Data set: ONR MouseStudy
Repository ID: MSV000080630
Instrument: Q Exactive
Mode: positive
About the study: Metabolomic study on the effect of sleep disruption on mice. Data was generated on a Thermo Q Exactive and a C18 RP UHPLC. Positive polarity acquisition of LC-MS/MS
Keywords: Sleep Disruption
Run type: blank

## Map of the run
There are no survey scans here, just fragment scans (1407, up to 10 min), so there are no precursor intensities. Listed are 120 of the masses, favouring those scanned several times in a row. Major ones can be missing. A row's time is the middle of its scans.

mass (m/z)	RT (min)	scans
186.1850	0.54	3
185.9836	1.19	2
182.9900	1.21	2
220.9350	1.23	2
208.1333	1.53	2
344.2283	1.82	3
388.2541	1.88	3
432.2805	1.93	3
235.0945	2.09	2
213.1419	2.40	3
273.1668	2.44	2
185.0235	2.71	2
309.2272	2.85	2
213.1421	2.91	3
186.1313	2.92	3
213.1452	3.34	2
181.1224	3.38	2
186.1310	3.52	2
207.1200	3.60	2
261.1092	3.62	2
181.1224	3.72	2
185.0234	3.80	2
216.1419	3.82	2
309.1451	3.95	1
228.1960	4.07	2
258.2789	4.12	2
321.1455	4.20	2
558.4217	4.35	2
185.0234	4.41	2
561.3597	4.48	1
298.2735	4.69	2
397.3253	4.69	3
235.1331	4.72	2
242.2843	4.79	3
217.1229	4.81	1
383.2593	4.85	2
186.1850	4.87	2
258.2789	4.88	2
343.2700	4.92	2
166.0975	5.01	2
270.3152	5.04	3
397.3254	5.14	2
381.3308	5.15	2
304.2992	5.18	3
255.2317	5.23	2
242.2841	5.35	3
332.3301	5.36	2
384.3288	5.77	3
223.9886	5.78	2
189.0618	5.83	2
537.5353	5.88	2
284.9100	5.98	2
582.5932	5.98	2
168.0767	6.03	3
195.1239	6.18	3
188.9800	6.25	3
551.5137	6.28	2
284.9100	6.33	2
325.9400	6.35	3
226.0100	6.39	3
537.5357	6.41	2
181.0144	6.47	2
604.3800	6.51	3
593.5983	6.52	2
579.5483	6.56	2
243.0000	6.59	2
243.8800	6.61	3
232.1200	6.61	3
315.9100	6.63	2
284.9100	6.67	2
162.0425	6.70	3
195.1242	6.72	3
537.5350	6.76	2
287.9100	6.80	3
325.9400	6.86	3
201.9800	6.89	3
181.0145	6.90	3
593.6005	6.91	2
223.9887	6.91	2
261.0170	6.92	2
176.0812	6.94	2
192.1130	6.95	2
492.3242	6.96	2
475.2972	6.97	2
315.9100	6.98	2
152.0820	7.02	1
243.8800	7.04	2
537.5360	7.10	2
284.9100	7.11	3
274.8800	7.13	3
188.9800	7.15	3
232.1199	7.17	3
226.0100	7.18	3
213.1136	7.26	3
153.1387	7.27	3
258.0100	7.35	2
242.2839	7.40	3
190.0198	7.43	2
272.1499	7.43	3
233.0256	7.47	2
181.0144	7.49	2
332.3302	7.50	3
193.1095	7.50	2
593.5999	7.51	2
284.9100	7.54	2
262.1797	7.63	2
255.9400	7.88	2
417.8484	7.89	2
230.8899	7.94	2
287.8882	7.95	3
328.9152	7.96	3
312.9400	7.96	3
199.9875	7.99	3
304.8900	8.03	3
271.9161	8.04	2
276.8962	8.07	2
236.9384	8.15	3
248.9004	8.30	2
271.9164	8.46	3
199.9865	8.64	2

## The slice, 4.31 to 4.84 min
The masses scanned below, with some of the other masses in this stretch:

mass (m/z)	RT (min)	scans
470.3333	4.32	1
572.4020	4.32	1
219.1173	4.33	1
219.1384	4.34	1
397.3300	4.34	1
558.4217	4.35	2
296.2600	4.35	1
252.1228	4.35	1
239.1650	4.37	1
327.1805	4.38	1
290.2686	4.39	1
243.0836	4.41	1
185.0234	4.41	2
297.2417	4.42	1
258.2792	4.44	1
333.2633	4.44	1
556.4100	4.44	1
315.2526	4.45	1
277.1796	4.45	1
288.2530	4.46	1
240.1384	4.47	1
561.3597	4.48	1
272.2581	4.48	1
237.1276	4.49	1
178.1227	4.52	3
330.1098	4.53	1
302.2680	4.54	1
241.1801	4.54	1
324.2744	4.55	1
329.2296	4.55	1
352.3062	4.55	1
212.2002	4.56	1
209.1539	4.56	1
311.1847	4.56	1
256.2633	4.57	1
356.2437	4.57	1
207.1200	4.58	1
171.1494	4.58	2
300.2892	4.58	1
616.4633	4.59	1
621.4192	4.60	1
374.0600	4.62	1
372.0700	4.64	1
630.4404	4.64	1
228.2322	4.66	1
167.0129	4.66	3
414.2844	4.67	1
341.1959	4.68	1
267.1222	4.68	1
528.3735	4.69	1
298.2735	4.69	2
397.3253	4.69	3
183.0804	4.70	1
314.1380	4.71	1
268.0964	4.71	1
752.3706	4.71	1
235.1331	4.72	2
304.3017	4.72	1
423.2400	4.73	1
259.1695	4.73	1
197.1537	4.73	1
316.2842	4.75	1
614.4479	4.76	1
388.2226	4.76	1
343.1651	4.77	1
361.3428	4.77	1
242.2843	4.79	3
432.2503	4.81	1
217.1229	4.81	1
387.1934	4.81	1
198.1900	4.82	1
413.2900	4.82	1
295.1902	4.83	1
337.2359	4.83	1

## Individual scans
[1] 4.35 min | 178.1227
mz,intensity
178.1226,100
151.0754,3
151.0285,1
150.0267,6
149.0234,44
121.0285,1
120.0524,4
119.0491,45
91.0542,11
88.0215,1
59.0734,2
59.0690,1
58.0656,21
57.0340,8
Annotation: Ion C11H16NO+, likely [M]+ of C11H16NO; structure open.
Annotated peaks:
m/z 57.0340 C3H5O+
m/z 58.0656 C3H8N+
m/z 91.0542 C7H7+ (C4H9NO lost)
m/z 119.0491 C8H7O+ (C3H9N lost)
m/z 178.1226 precursor

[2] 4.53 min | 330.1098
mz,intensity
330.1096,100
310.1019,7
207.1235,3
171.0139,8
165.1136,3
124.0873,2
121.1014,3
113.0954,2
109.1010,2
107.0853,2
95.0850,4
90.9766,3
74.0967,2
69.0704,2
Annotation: Small ions: 121.1014 C9H13+, 109.1010 C8H13+, 107.0853 C8H11+, 95.0850 C7H11+, 74.0967 C4H12N+, 69.0704 C5H9+. No confident formula. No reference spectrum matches.

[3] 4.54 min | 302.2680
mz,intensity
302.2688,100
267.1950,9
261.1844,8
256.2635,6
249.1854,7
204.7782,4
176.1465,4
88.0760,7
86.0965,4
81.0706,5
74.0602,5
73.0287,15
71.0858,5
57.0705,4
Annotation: Tentative composition C17H36NO3+.
Annotated peaks:
m/z 57.0705 C4H9+
m/z 71.0858 C5H11+
m/z 73.0287 C3H5O2+
m/z 74.0602 C3H8NO+
m/z 81.0706 C6H9+
m/z 86.0965 C5H12N+
m/z 88.0760 C4H10NO+
m/z 256.2635 C16H34NO+ (CH2O2 lost)
m/z 302.2688 precursor
Structure candidates for C17H32O3 [M+NH4]+, most likely first:
2-tetradecyloxirane-2-carboxylic acid, CCCCCCCCCCCCCCC1(C(=O)O)CO1: 11%
other: 89%

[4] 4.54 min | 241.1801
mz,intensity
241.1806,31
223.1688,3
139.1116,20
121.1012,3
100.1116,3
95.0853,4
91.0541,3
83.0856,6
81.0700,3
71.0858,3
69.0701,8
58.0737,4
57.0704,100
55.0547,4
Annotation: Composition C14H25O3+; not identified further.
Annotated peaks:
m/z 57.0704 C4H9+
m/z 69.0701 C5H9+
m/z 83.0856 C6H11+
m/z 139.1116 C9H15O+
m/z 241.1806 precursor

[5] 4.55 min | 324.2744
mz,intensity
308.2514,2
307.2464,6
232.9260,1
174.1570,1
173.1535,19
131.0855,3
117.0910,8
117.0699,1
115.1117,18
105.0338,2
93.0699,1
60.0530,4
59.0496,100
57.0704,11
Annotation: Ion C16H38NO5+, likely [M+NH4]+ of C16H34O5; structure open. Likely class: Organooxygen compounds.
Annotated peaks:
m/z 57.0704 C4H9+
m/z 59.0496 C3H7O+
m/z 115.1117 C7H15O+
m/z 117.0910 C6H13O2+
m/z 173.1535 C10H21O2+
m/z 307.2464 C16H35O5+ (NH3 lost)

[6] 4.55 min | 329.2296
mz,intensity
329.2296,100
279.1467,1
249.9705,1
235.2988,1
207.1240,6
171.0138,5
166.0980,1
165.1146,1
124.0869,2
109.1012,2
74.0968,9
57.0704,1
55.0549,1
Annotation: Elutes with scan 5, and together they fit one molecule, C16H34O5, as [M+NH4]+ there and [M+Na]+ here. The ion is then C16H34NaO5+.

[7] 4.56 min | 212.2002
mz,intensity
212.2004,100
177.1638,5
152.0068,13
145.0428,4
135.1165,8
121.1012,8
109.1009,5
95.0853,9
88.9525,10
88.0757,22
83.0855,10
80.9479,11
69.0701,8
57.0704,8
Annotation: Tentative composition C13H26NO+.
Annotated peaks:
m/z 57.0704 C4H9+
m/z 69.0701 C5H9+
m/z 83.0855 C6H11+
m/z 88.0757 C4H10NO+
m/z 95.0853 C7H11+
m/z 109.1009 C8H13+
m/z 135.1165 C10H15+
m/z 177.1638 C13H21+ (H2O + NH3 lost)
m/z 212.2004 precursor

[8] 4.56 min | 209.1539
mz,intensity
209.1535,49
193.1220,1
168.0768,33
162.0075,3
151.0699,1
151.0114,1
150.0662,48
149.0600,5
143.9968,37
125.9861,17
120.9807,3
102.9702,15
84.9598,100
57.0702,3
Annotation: Tentative composition C13H21O2+. The call may need more than this one scan. Some main peaks are unassigned, so the spectrum may be mixed.

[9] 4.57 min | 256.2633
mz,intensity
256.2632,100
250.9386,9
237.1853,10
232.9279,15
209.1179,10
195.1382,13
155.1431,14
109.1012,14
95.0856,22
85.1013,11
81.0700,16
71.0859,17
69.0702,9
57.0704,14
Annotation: Composition C16H34NO+; not identified further.
Annotated peaks:
m/z 57.0704 C4H9+
m/z 69.0702 C5H9+
m/z 71.0859 C5H11+
m/z 81.0700 C6H9+
m/z 85.1013 C6H13+
m/z 95.0856 C7H11+
m/z 109.1012 C8H13+
m/z 155.1431 C10H19O+
m/z 256.2632 precursor

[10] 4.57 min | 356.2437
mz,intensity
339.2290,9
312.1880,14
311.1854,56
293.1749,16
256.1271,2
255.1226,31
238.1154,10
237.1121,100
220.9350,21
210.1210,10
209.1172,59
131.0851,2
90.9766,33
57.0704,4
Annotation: Tentative composition C19H34NO5+. The call may need more than this one scan. Some main peaks are unassigned, so the spectrum may be mixed.

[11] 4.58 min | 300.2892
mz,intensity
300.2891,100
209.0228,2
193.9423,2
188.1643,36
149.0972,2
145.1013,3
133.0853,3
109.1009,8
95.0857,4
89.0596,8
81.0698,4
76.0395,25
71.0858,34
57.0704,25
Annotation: Ion C18H38NO2+, likely [M+H]+ of C18H37NO2; structure open.
Annotated peaks:
m/z 57.0704 C4H9+
m/z 71.0858 C5H11+
m/z 76.0395 C2H6NO2+
m/z 81.0698 C6H9+
m/z 95.0857 C7H11+
m/z 109.1009 C8H13+
m/z 188.1643 C10H22NO2+
m/z 300.2891 precursor

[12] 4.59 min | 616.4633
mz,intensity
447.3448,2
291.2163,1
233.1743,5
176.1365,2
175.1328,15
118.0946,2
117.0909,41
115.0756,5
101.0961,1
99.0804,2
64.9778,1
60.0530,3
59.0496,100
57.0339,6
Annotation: Likely PPG (10), CC(O)COC(C)COC(C)COC(C)COC(C)COC(C)COC(C)COC(C)COC(C)COC(C)CO (C30H62O11, [M+NH4]+). Likely class: Organooxygen compounds.
Annotated peaks:
m/z 57.0339 C3H5O+
m/z 59.0496 C3H7O+
m/z 115.0756 C6H11O2+
m/z 117.0909 C6H13O2+
m/z 175.1328 C9H19O3+
m/z 233.1743 C12H25O4+
Structure candidates for C30H62O11 [M+NH4]+, most likely first:
PPG (10), CC(O)COC(C)COC(C)COC(C)COC(C)COC(C)COC(C)COC(C)COC(C)COC(C)CO: 81%
CC(O)COC(C)COC(C)COC(C)COC(C)COCC(C)OCC(C)OCC(C)OCC(C)OCC(C)O: 6%
other: 13%

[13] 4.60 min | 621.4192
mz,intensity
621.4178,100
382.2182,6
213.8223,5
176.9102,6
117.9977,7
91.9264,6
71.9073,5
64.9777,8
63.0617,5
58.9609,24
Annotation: Elutes with scan 12, and together they fit one molecule, C30H62O11, as [M+NH4]+ there and [M+Na]+ here. That would make the ion C30H62NaO11+.

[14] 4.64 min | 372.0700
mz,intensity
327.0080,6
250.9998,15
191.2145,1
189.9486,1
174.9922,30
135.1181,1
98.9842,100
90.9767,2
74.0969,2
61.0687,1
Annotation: No confident formula. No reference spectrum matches.

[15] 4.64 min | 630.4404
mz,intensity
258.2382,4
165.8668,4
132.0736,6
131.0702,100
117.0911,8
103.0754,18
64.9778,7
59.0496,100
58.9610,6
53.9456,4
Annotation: Ion C30H64NO12+, likely [M+NH4]+ of C30H60O12; structure open.
Annotated peaks:
m/z 59.0496 C3H7O+
m/z 103.0754 C5H11O2+
m/z 117.0911 C6H13O2+
m/z 131.0702 C6H11O3+
Structure candidates for C30H60O12 [M+NH4]+, most likely first:
CC(O)COC(C)COC(C)COC(C)COC(C)COC(C)COC(C)COC(C)COC(C)COC(C)C(=O)O (in silico): 11%
CC(O)COC(C)COC(C)COC(C)COC(C)COC(C)COC(C)COC(C)COC(C)COCCC(=O)O: 4%
other: 85%

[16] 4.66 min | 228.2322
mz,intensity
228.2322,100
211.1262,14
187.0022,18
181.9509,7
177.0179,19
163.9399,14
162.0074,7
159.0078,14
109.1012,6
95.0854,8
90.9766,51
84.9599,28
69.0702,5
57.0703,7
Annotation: Tentative composition C14H30NO+. The call may need more than this one scan. Some main peaks are unassigned, so the spectrum may be mixed.

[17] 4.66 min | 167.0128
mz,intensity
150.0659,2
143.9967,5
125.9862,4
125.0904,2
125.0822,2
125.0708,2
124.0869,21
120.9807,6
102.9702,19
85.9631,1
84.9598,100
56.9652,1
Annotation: Likely calcium adduct ion: CaC5H7N2O2+.

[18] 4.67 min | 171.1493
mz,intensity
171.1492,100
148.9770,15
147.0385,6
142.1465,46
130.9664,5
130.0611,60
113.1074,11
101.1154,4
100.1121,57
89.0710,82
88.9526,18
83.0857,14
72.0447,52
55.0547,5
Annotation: Ion C9H19N2O+, likely [M+H]+ of C9H18N2O; structure open.
Annotated peaks:
m/z 55.0547 C4H7+
m/z 72.0447 C3H6NO+ (C6H13N lost)
m/z 83.0857 C6H11+ (C3H8N2O lost)
m/z 89.0710 C3H9N2O+ (C6H10 lost)
m/z 100.1121 C6H14N+ (C3H5NO lost)
m/z 113.1074 C6H13N2+ (C3H6O lost)
m/z 171.1492 precursor
Structure candidates for C9H18N2O [M+H]+, most likely first:
2-amino-N-cyclohexylpropanamide, CC(N)C(=O)NC1CCCCC1: 25%
1-Cyclohexyl-3-ethylurea, CCNC(=O)NC1CCCCC1: 12%
other: 63%

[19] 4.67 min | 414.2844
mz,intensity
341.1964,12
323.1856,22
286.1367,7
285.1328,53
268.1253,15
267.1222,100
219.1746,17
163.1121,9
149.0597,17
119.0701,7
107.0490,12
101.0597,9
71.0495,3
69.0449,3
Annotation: Composition C22H40NO6+; not identified further. Some main peaks are unassigned, so the spectrum may be mixed.

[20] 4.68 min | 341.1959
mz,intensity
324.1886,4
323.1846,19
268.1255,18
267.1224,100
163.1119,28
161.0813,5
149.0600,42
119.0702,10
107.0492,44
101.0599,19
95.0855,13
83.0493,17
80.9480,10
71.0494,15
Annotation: Composition C18H29O6+; not identified further.
Annotated peaks:
m/z 71.0494 C4H7O+
m/z 83.0493 C5H7O+
m/z 95.0855 C7H11+
m/z 101.0599 C5H9O2+
m/z 107.0492 C7H7O+
m/z 119.0702 C5H11O3+
m/z 149.0600 C9H9O2+
m/z 161.0813 C7H13O4+
m/z 163.1119 C11H15O+
m/z 267.1224 C14H19O5+ (C4H10O lost)
m/z 323.1846 C18H27O5+ (H2O lost)

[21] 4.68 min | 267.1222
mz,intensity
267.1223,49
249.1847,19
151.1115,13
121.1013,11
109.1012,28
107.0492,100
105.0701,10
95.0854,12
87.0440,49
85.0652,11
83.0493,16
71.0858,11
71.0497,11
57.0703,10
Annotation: Tentative composition C14H19O5+.
Annotated peaks:
m/z 57.0703 C4H9+
m/z 71.0497 C4H7O+
m/z 71.0858 C5H11+
m/z 83.0493 C5H7O+
m/z 85.0652 C5H9O+
m/z 87.0440 C4H7O2+
m/z 95.0854 C7H11+
m/z 105.0701 C8H9+
m/z 107.0492 C7H7O+
m/z 109.1012 C8H13+
m/z 121.1013 C9H13+
m/z 151.1115 C10H15O+
m/z 267.1223 precursor

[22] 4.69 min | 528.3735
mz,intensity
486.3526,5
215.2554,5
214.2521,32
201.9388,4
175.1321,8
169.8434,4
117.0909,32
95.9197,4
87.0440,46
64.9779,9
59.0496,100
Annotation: Tentative composition C25H54NO10+.
Annotated peaks:
m/z 59.0496 C3H7O+
m/z 87.0440 C4H7O2+
m/z 117.0909 C6H13O2+
m/z 175.1321 C9H19O3+
m/z 214.2521 C14H32N+

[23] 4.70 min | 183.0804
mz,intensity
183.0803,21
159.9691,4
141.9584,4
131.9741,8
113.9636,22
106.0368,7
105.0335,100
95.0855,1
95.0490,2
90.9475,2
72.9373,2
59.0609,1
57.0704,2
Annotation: C13H10O, seen as [M+H]+; assigned to Benzophenone, O=C(c1ccccc1)c1ccccc1.
Annotated peaks:
m/z 105.0335 C7H5O+ benzoyl
m/z 183.0803 precursor
Structure candidates for C13H10O [M+H]+, most likely first:
Benzophenone, O=C(c1ccccc1)c1ccccc1: 94%
other: 6%

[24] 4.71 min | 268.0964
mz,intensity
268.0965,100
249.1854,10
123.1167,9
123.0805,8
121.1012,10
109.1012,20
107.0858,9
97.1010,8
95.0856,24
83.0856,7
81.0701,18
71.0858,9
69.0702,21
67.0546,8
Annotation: Tentative composition C16H14NO3+. A better scan would help confirm this.

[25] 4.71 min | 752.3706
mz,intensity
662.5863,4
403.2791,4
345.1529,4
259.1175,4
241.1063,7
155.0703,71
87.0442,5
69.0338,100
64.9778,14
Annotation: Ion C34H58NO17+, likely [M+NH4]+ of C34H54O17; structure open.
Annotated peaks:
m/z 69.0338 C4H5O+
m/z 87.0442 C4H7O2+
m/z 155.0703 C8H11O3+
m/z 241.1063 C12H17O5+
m/z 345.1529 C16H25O8+
Structure candidates for C34H54O17 [M+NH4]+, most likely first:
CCOC(=O)CC(C)OC(=O)CC(C)OC(=O)CC(C)OC(=O)CC(C)OC(=O)CC(C)OC(=O)CC(C)OC(=O)CC(C)OC(=O)CC(C)O (in silico): 21%
other: 79%

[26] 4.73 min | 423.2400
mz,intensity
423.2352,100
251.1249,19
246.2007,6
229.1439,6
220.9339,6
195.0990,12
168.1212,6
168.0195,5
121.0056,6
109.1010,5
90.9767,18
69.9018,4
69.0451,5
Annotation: Small ions: 109.1010 C8H13+, 69.0451 C3H5N2+. No confident formula. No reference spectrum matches.

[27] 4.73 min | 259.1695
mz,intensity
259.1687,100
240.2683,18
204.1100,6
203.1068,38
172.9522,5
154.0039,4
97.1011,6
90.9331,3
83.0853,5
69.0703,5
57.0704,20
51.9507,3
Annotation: Tentative composition C17H23O2+.
Annotated peaks:
m/z 57.0704 C4H9+
m/z 69.0703 C5H9+
m/z 83.0853 C6H11+
m/z 97.1011 C7H13+
m/z 203.1068 C13H15O2+ (C4H8 lost)
m/z 259.1687 precursor

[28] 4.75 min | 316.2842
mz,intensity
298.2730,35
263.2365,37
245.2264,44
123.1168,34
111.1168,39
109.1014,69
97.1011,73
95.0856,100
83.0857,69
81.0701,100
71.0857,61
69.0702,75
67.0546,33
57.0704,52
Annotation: Composition C18H38NO3+; not identified further.
Annotated peaks:
m/z 57.0704 C4H9+
m/z 67.0546 C5H7+
m/z 69.0702 C5H9+
m/z 71.0857 C5H11+
m/z 81.0701 C6H9+
m/z 83.0857 C6H11+
m/z 95.0856 C7H11+
m/z 97.1011 C7H13+
m/z 109.1014 C8H13+
m/z 111.1168 C8H15+
m/z 123.1168 C9H15+
m/z 245.2264 C18H29+
m/z 263.2365 C18H31O+ (2 H2O + NH3 lost)
m/z 298.2730 C18H36NO2+ (H2O lost)

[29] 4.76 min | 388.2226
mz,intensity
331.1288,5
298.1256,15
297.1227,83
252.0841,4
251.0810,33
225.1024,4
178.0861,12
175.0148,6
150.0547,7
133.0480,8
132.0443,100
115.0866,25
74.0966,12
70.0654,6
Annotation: Ion C21H30N3O4+, likely [M+NH4]+ of C21H26N2O4; structure open.
Annotated peaks:
m/z 70.0654 C4H8N+
m/z 74.0966 C4H12N+
m/z 115.0866 C5H11N2O+
m/z 132.0443 C8H6NO+
m/z 150.0547 C8H8NO2+
m/z 178.0861 C10H12NO2+
m/z 225.1024 C14H13N2O+

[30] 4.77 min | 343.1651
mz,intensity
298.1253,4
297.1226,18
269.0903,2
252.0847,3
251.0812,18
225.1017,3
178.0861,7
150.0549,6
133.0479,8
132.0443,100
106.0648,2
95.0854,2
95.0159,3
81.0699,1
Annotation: Tentatively CCOC(=O)Nc1ccccc1Cc1ccccc1NC(=O)OCC or a related isomer (C19H22N2O4, [M+H]+).
Annotated peaks:
m/z 132.0443 C8H6NO+
m/z 150.0549 C8H8NO2+
m/z 178.0861 C10H12NO2+
m/z 297.1226 C17H17N2O3+ (C2H6O lost)
Structure candidates for C19H22N2O4 [M+H]+, most likely first:
CCOC(=O)Nc1ccccc1Cc1ccccc1NC(=O)OCC: 32%
CCOC(=O)Nc1ccc(Cc2ccc(NC(=O)OCC)cc2)cc1: 26%
CCOC(=O)Nc1ccc(Cc2ccccc2NC(=O)OCC)cc1: 6%
other: 36%

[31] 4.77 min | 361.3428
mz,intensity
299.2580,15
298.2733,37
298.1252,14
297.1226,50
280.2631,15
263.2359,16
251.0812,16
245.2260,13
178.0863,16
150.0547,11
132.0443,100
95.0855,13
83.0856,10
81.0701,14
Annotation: Small ions: 95.0855 C7H11+, 83.0856 C6H11+, 81.0701 C6H9+. No confident formula. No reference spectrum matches.

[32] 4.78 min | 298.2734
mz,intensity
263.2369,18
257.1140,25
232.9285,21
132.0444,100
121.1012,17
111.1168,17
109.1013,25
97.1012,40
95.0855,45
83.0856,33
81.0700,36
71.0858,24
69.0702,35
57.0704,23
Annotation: Composition C18H36NO2+; not identified further.
Annotated peaks:
m/z 57.0704 C4H9+
m/z 69.0702 C5H9+
m/z 71.0858 C5H11+
m/z 81.0700 C6H9+
m/z 83.0856 C6H11+
m/z 95.0855 C7H11+
m/z 97.1012 C7H13+
m/z 109.1013 C8H13+
m/z 111.1168 C8H15+
m/z 121.1012 C9H13+
m/z 263.2369 C18H31O+ (H2O + NH3 lost)

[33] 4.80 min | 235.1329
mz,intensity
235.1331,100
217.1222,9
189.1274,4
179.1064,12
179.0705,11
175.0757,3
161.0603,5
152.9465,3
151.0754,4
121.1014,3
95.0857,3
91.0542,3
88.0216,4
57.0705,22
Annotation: Composition C14H19O3+; not identified further.
Annotated peaks:
m/z 57.0705 C4H9+
m/z 91.0542 C7H7+
m/z 95.0857 C7H11+
m/z 121.1014 C9H13+
m/z 151.0754 C9H11O2+ (C5H8O lost)
m/z 161.0603 C10H9O2+ (C4H10O lost)
m/z 175.0757 C11H11O2+ (C3H8O lost)
m/z 179.0705 C10H11O3+ (C4H8 lost)
m/z 179.1064 C11H15O2+ (C3H4O lost)
m/z 189.1274 C13H17O+ (CH2O2 lost)
m/z 217.1222 C14H17O2+ (H2O lost)
m/z 235.1331 precursor

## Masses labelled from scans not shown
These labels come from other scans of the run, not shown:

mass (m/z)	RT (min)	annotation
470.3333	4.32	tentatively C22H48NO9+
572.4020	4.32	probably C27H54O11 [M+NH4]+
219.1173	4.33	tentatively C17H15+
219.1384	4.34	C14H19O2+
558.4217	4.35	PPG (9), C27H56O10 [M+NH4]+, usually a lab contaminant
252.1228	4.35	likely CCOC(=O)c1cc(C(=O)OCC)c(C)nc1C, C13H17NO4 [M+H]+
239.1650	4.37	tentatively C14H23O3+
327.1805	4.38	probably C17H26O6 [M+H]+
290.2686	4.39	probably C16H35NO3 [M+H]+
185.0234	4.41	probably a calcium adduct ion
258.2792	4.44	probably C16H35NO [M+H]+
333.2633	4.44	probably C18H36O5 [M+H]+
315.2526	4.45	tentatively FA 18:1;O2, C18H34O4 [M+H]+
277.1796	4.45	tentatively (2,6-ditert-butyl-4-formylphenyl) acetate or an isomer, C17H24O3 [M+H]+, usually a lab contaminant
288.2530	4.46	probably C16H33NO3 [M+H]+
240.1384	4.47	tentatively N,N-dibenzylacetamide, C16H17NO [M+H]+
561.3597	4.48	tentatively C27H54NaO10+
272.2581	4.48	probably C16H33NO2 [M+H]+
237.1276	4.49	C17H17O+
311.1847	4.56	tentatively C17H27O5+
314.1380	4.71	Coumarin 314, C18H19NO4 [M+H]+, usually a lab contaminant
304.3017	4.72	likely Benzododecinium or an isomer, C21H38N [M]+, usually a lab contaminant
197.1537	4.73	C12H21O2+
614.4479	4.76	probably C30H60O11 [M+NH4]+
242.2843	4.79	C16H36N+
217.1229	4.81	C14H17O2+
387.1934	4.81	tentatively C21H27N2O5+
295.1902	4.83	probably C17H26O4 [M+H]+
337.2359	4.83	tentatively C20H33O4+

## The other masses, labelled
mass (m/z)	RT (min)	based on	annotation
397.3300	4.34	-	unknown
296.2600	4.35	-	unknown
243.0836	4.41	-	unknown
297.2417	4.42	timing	probably [M+H-H2O]+ of the molecule that gives 315.2526 (tentatively FA 18:1;O2)
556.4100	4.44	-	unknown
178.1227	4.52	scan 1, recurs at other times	probably C11H16NO [M]+ (perhaps background, or a peak's tail)
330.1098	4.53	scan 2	unknown
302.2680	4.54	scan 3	tentatively C17H36NO3+
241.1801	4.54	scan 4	C14H25O3+
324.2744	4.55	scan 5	probably C16H34O5 [M+NH4]+
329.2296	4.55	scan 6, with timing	probably [M+Na]+ of the molecule that gives 324.2744 (C16H34O5)
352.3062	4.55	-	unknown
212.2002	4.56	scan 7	tentatively C13H26NO+
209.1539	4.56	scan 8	tentatively C13H21O2+ (the spectrum may be mixed)
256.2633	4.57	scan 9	C16H34NO+
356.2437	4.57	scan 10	tentatively C19H34NO5+ (the spectrum may be mixed)
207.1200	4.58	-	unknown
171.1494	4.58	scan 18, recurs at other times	probably C9H18N2O [M+H]+ (perhaps background, or a peak's tail)
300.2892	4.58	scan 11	probably C18H37NO2 [M+H]+
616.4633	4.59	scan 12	likely PPG (10), C30H62O11 [M+NH4]+, usually a lab contaminant
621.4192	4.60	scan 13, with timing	probably [M+Na]+ of the molecule that gives 616.4633 (likely PPG (10)), usually a lab contaminant
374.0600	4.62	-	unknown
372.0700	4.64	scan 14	unknown
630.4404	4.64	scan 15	probably C30H60O12 [M+NH4]+
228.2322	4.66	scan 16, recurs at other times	tentatively C14H30NO+ (the spectrum may be mixed) (perhaps background, or a peak's tail)
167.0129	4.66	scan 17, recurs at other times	probably a calcium adduct ion (perhaps background, or a peak's tail)
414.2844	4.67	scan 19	probably C22H40NO6+ (the spectrum may be mixed)
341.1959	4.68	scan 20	C18H29O6+
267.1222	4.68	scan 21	tentatively C14H19O5+
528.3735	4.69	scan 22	tentatively C25H54NO10+
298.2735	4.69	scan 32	C18H36NO2+
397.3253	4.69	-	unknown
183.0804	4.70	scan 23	Benzophenone, C13H10O [M+H]+, usually a lab contaminant
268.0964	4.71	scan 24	tentatively C16H14NO3+
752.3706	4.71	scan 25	probably C34H54O17 [M+NH4]+
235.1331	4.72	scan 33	C14H19O3+
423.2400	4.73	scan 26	unknown
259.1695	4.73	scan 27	tentatively C17H23O2+
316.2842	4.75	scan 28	C18H38NO3+
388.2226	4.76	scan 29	probably C21H26N2O4 [M+NH4]+
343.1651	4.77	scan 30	tentatively CCOC(=O)Nc1ccccc1Cc1ccccc1NC(=O)OCC or an isomer, C19H22N2O4 [M+H]+, usually a lab contaminant
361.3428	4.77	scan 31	unknown
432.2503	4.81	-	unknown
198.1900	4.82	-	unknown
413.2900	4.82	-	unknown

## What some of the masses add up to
- At 4.45 min, 2 masses probably come from one molecule, tentatively FA 18:1;O2 (C18H34O4): 315.2526 [M+H]+ and 297.2417 [M+H-H2O]+.
- At 4.55 min, 2 masses probably come from one molecule, C16H34O5: 324.2744 [M+NH4]+ and 329.2296 [M+Na]+.
- At 4.59 min, 2 masses probably come from one molecule, likely PPG (10) (C30H62O11), usually a lab contaminant: 616.4633 [M+NH4]+ and 621.4192 [M+Na]+.